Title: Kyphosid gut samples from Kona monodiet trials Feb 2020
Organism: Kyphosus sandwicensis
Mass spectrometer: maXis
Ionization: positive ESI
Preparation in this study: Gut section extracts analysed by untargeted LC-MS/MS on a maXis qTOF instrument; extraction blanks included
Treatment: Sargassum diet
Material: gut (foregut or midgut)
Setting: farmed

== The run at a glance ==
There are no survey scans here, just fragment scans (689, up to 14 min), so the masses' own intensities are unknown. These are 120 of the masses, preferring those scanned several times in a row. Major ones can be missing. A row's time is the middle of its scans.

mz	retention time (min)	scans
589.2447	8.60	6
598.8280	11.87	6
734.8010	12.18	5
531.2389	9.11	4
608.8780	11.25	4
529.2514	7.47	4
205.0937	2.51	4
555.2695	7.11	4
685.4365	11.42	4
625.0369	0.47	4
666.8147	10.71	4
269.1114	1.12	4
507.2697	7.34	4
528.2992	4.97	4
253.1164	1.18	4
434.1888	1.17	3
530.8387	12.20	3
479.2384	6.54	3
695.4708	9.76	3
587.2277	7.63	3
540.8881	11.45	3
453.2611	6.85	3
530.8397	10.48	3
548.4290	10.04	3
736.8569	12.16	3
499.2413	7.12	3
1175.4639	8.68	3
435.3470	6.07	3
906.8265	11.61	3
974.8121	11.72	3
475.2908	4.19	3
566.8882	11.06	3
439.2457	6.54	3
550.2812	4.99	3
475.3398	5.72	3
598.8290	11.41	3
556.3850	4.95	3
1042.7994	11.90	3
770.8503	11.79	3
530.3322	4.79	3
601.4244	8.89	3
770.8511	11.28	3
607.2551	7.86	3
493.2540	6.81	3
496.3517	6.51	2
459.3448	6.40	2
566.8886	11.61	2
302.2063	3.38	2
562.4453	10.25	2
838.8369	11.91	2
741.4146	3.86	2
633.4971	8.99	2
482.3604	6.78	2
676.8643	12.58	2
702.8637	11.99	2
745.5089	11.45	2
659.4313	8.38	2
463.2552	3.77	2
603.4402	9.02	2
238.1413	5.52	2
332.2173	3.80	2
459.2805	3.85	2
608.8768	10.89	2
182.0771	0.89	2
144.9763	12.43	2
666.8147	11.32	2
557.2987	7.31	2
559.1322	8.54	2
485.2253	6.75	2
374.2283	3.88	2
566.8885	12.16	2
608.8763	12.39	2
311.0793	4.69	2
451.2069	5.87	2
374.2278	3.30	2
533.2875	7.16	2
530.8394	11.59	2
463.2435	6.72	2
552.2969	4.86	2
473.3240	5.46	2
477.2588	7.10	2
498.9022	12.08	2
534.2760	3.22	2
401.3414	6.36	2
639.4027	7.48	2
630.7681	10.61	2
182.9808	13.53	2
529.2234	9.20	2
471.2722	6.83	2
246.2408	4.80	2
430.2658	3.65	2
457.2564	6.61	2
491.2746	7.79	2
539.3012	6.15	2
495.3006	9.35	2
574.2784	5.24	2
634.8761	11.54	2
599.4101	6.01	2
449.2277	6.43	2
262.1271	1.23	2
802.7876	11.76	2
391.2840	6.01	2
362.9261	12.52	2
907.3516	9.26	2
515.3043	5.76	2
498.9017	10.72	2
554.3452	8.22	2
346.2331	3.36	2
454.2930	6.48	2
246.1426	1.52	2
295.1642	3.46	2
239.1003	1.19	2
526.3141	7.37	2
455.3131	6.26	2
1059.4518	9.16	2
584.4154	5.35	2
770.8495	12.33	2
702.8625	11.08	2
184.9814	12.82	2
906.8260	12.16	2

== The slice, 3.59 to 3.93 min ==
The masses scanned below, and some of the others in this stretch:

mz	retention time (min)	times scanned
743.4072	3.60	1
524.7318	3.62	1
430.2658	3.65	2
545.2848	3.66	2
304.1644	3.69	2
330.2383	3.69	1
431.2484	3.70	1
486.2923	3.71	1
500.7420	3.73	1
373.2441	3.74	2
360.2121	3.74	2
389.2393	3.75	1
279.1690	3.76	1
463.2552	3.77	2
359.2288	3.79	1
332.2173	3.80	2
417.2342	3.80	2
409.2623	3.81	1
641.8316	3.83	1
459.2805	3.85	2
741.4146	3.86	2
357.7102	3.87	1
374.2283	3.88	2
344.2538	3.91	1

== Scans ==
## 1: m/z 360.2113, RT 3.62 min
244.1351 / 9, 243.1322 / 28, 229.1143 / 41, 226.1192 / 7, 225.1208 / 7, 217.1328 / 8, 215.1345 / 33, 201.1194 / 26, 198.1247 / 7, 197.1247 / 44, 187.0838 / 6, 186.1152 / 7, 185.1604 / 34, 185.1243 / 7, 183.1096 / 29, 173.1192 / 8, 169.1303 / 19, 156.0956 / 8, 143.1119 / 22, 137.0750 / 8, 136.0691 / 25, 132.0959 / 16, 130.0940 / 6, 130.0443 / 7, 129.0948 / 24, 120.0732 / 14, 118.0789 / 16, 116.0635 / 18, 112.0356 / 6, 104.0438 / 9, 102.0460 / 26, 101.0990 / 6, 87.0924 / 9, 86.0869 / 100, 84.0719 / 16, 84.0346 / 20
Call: Ion formula probably C16H30N3O6+. The call may need more than this one scan. Some main peaks are unassigned, so the spectrum may be mixed.

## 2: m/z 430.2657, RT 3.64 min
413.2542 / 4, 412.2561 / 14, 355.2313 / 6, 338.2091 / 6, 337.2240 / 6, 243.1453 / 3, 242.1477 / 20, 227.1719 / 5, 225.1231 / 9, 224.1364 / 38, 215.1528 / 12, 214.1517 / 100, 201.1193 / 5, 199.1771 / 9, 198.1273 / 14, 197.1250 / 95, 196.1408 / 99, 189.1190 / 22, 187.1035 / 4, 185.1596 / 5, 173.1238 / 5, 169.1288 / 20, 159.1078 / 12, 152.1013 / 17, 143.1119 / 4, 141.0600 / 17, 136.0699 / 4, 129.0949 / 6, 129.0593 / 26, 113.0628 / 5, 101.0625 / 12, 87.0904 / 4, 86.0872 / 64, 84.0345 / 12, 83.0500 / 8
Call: Ion formula C19H36N5O6+; adduct and structure open. A better scan would help confirm this.

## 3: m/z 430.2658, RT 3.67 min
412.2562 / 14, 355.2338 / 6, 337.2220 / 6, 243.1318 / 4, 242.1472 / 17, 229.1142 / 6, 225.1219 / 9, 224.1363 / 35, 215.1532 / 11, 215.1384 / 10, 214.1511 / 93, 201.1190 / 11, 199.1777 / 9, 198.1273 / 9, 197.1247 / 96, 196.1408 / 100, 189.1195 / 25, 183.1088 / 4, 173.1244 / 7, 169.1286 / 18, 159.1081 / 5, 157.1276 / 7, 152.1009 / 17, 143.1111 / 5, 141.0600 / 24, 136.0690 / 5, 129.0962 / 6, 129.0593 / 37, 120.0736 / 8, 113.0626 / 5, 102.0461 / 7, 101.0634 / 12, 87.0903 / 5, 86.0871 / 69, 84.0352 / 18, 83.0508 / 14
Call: Ion formula C19H36N5O6+; adduct and structure open. A better scan would help confirm this. Some main peaks are unassigned, so the spectrum may be mixed.

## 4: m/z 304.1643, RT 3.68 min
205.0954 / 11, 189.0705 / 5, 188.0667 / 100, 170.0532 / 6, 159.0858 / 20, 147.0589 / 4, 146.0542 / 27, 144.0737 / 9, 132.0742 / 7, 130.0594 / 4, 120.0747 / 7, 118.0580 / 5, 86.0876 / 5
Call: Ion formula C16H22N3O3+; adduct and structure open. A better scan would help confirm this. Some main peaks are unassigned, so the spectrum may be mixed.

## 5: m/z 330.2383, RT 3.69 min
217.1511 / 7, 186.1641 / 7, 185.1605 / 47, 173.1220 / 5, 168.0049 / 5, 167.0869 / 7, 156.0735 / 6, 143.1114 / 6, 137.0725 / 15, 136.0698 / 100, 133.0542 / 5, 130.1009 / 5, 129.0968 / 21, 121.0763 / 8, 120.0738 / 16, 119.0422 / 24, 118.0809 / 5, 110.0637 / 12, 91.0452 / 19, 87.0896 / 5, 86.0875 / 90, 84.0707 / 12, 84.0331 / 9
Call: Ion formula probably C16H32N3O4+. A better scan would help confirm this. Some main peaks are unassigned, so the spectrum may be mixed.

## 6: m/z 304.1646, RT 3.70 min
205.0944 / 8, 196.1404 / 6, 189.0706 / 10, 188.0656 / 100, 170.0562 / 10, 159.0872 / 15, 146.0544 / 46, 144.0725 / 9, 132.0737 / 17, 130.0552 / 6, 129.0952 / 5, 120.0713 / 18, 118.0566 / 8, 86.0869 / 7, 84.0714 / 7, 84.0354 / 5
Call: Ion formula C16H22N3O3+; adduct and structure open. A better scan would help confirm this. Some main peaks are unassigned, so the spectrum may be mixed.

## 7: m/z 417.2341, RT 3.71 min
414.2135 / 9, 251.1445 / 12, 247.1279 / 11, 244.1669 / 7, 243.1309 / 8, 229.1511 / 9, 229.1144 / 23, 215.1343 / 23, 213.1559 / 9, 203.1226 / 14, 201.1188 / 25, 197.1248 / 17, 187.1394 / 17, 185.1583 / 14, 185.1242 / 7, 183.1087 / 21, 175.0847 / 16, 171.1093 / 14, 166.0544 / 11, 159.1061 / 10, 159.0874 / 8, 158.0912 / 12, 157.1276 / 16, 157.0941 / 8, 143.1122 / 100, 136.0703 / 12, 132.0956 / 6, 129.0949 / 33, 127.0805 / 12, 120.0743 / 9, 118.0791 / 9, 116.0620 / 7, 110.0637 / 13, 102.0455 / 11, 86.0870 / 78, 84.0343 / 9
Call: Ion formula probably C18H33N4O7+. A better scan would help confirm this. Some main peaks are unassigned, so the spectrum may be mixed.

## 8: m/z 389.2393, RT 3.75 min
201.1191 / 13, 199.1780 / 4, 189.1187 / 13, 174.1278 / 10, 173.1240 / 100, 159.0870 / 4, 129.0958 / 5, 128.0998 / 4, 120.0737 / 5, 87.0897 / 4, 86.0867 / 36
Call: Ion formula C17H33N4O6+; adduct and structure open. A better scan would help confirm this.

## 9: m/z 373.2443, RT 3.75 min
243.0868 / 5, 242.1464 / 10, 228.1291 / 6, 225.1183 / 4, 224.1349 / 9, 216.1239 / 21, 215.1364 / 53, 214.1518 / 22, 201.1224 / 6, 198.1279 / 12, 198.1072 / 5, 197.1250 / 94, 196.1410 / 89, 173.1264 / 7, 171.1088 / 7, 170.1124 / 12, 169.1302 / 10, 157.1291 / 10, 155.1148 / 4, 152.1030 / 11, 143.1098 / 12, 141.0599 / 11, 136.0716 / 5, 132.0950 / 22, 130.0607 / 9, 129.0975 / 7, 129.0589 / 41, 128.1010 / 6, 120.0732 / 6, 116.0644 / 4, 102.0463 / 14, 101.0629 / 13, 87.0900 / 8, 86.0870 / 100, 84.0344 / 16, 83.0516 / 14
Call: Ion formula C17H33N4O5+; adduct and structure open. A better scan would help confirm this. Some main peaks are unassigned, so the spectrum may be mixed.

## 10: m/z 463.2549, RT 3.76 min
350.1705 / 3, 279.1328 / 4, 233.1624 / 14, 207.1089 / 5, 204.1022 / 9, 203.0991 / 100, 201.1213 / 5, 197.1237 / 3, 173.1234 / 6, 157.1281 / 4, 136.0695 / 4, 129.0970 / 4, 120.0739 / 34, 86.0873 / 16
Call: Fragment formulas: 279.1328 C14H19N2O4+, 207.1089 C6H15N4O4+. Ion formula probably C23H35N4O6+.

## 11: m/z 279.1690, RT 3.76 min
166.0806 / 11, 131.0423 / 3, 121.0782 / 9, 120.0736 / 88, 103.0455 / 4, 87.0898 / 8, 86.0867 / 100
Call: Ion formula probably C15H23N2O3+. A better scan would help confirm this. Some main peaks are unassigned, so the spectrum may be mixed.

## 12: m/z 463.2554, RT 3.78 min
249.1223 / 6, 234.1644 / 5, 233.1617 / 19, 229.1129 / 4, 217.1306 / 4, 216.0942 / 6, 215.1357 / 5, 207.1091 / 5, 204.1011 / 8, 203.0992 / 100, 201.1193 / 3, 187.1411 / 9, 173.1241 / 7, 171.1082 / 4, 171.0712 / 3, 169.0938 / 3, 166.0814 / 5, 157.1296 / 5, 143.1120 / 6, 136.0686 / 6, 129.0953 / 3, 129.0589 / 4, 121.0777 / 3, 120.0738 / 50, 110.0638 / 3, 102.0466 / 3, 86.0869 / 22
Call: Peaks explained: 249.1223 C13H17N2O3+, 233.1617 C9H21N4O3+, 207.1091 C6H15N4O4+, 166.0814 C4H12N3O4+. Ion formula probably C23H35N4O6+.

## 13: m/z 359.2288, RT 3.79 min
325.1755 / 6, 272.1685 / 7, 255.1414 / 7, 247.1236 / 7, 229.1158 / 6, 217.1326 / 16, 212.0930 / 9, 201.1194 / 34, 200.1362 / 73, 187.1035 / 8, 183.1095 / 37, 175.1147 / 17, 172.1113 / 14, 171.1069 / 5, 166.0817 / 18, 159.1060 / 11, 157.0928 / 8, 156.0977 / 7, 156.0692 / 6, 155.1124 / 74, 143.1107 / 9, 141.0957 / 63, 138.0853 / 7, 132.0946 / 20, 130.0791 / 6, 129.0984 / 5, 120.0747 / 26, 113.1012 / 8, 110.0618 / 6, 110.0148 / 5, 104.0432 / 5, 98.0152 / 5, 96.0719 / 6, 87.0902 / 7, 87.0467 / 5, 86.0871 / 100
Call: Ion formula C16H31N4O5+; adduct and structure open. A better scan would help confirm this.

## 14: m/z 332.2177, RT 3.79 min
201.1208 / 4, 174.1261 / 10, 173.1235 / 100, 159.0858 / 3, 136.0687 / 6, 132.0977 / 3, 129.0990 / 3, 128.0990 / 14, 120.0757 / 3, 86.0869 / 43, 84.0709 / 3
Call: Ion formula C15H30N3O5+; adduct and structure open. A better scan would help confirm this. Some main peaks are unassigned, so the spectrum may be mixed.

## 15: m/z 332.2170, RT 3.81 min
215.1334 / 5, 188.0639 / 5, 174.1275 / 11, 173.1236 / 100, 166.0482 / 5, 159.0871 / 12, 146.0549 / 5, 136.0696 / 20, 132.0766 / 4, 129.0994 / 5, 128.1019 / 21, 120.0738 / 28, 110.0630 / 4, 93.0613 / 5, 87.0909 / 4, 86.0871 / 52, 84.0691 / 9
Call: Ion formula probably C15H30N3O5+. A better scan would help confirm this. Some main peaks are unassigned, so the spectrum may be mixed.

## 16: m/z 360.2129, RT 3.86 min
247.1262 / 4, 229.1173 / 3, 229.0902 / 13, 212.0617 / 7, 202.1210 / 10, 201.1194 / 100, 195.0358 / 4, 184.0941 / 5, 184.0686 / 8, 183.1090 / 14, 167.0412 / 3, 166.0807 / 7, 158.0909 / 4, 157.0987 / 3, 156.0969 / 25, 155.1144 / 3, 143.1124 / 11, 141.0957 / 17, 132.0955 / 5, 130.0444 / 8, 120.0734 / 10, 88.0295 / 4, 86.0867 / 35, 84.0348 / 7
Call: Ion formula C16H30N3O6+; adduct and structure open. A better scan would help confirm this.

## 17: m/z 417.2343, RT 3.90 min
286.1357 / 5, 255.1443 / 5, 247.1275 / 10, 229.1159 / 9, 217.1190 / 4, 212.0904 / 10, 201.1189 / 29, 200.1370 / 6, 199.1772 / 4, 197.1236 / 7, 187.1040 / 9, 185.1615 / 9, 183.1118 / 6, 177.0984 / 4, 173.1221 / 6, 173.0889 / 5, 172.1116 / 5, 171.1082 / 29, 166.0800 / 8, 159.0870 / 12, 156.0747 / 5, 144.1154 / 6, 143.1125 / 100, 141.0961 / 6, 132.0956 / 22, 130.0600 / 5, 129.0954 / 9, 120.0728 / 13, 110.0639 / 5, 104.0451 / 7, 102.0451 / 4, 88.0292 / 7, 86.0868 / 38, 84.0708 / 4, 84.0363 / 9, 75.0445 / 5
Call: Ion formula C18H33N4O7+; adduct and structure open. A better scan would help confirm this.

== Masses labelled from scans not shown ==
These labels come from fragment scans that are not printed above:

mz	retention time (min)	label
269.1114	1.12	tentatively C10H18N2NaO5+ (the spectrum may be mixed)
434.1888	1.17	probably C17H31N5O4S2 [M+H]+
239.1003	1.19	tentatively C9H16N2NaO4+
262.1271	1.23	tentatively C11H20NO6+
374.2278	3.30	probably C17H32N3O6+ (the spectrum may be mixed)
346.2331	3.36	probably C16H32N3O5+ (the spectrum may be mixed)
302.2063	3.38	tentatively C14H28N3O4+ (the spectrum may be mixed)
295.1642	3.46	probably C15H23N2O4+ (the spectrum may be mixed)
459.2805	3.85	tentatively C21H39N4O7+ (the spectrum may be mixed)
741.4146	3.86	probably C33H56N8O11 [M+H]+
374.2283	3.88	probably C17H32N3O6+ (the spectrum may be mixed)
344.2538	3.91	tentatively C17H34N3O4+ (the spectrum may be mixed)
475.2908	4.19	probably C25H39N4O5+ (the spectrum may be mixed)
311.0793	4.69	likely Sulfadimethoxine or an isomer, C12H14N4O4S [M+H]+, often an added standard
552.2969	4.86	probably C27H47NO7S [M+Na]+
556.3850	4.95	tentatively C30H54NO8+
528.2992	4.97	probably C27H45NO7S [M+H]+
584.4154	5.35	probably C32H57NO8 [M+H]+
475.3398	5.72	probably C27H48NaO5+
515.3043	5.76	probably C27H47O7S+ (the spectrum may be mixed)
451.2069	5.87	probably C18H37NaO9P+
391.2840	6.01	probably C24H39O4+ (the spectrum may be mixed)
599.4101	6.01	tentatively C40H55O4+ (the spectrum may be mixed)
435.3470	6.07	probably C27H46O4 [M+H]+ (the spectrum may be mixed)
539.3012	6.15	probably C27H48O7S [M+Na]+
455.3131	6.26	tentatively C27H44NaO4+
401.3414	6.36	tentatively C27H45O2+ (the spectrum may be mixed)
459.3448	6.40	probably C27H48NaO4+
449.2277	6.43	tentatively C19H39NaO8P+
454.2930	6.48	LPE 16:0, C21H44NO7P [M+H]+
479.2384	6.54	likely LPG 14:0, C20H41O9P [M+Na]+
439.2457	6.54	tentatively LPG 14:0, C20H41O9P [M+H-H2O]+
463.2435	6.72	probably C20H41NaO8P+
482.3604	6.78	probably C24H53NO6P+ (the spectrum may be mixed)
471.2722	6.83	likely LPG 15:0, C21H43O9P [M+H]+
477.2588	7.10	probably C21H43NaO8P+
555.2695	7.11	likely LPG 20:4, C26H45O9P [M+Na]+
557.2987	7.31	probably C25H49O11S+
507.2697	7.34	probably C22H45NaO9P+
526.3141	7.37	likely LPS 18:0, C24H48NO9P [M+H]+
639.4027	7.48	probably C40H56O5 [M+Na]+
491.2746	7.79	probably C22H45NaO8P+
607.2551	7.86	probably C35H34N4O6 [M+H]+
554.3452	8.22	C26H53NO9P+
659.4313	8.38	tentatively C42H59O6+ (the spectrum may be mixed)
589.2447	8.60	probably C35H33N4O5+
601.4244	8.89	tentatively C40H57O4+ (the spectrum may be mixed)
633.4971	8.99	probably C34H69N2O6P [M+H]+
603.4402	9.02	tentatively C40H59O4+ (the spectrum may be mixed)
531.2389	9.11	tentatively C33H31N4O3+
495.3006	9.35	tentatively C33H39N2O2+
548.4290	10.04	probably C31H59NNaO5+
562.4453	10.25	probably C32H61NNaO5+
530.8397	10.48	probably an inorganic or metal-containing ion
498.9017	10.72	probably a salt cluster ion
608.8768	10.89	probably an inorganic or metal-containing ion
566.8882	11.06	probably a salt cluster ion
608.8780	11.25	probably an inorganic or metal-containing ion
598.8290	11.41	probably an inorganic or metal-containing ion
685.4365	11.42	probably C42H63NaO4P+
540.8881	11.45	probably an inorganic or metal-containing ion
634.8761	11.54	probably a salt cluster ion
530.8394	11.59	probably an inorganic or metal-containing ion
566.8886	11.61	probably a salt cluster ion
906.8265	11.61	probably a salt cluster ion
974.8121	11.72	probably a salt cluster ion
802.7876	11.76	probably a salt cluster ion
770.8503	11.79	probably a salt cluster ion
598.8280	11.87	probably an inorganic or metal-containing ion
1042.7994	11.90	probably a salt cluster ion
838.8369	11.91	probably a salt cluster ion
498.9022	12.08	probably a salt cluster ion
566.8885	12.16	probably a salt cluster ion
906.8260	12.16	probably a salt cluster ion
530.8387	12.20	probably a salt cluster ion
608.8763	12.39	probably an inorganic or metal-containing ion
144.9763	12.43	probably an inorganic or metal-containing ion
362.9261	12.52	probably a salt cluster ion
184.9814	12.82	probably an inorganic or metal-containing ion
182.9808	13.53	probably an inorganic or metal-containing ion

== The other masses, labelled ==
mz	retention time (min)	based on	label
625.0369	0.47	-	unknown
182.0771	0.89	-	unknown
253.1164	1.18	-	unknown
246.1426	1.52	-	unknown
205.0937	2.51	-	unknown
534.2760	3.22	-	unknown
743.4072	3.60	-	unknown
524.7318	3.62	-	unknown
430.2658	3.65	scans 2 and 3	probably C19H36N5O6+
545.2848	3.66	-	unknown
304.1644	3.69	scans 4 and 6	probably C16H22N3O3+ (the spectrum may be mixed)
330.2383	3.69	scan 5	tentatively C16H32N3O4+ (the spectrum may be mixed)
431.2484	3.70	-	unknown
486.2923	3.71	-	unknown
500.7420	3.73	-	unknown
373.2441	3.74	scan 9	probably C17H33N4O5+ (the spectrum may be mixed)
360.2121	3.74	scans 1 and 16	tentatively C16H30N3O6+ (the spectrum may be mixed)
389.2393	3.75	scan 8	probably C17H33N4O6+
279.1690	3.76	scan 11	tentatively C15H23N2O3+ (the spectrum may be mixed)
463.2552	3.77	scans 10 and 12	tentatively C23H35N4O6+
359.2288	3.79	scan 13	probably C16H31N4O5+
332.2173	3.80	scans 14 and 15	probably C15H30N3O5+ (the spectrum may be mixed)
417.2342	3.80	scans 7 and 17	tentatively C18H33N4O7+ (the spectrum may be mixed)
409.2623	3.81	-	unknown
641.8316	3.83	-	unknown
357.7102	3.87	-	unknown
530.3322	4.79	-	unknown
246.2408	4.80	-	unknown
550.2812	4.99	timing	probably [M+Na]+ of the molecule that gives 528.2992 (C27H45NO7S)
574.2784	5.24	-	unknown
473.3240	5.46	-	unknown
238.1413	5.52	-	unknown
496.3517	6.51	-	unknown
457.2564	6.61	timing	probably [M+H]+ of the molecule that gives 479.2384 (likely LPG 14:0)
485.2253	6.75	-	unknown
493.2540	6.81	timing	probably [M+Na]+ of the molecule that gives 471.2722 (likely LPG 15:0)
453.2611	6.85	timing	probably [M+H-H2O]+ of the molecule that gives 471.2722 (likely LPG 15:0)
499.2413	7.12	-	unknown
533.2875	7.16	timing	probably [M+H]+ of the molecule that gives 555.2695 (likely LPG 20:4)
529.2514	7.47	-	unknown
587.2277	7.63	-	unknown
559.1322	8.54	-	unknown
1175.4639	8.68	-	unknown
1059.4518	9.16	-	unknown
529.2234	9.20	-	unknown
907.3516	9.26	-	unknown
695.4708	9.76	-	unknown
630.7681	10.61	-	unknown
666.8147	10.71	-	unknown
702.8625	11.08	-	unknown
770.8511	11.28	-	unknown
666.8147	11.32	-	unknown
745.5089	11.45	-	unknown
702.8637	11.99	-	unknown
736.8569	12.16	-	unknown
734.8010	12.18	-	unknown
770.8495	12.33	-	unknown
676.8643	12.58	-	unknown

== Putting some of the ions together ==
- At 4.97 min, 2 masses probably come from one molecule, C27H45NO7S: 528.2992 [M+H]+ and 550.2812 [M+Na]+.
- At 6.54 min, 2 masses probably come from one molecule, likely LPG 14:0 (C20H41O9P): 479.2384 [M+Na]+ and 457.2564 [M+H]+.
- At 6.83 min, 3 masses probably come from one molecule, likely LPG 15:0 (C21H43O9P): 471.2722 [M+H]+, 493.2540 [M+Na]+ and 453.2611 [M+H-H2O]+.
- At 7.11 min, 2 masses probably come from one molecule, likely LPG 20:4 (C26H45O9P): 555.2695 [M+Na]+ and 533.2875 [M+H]+.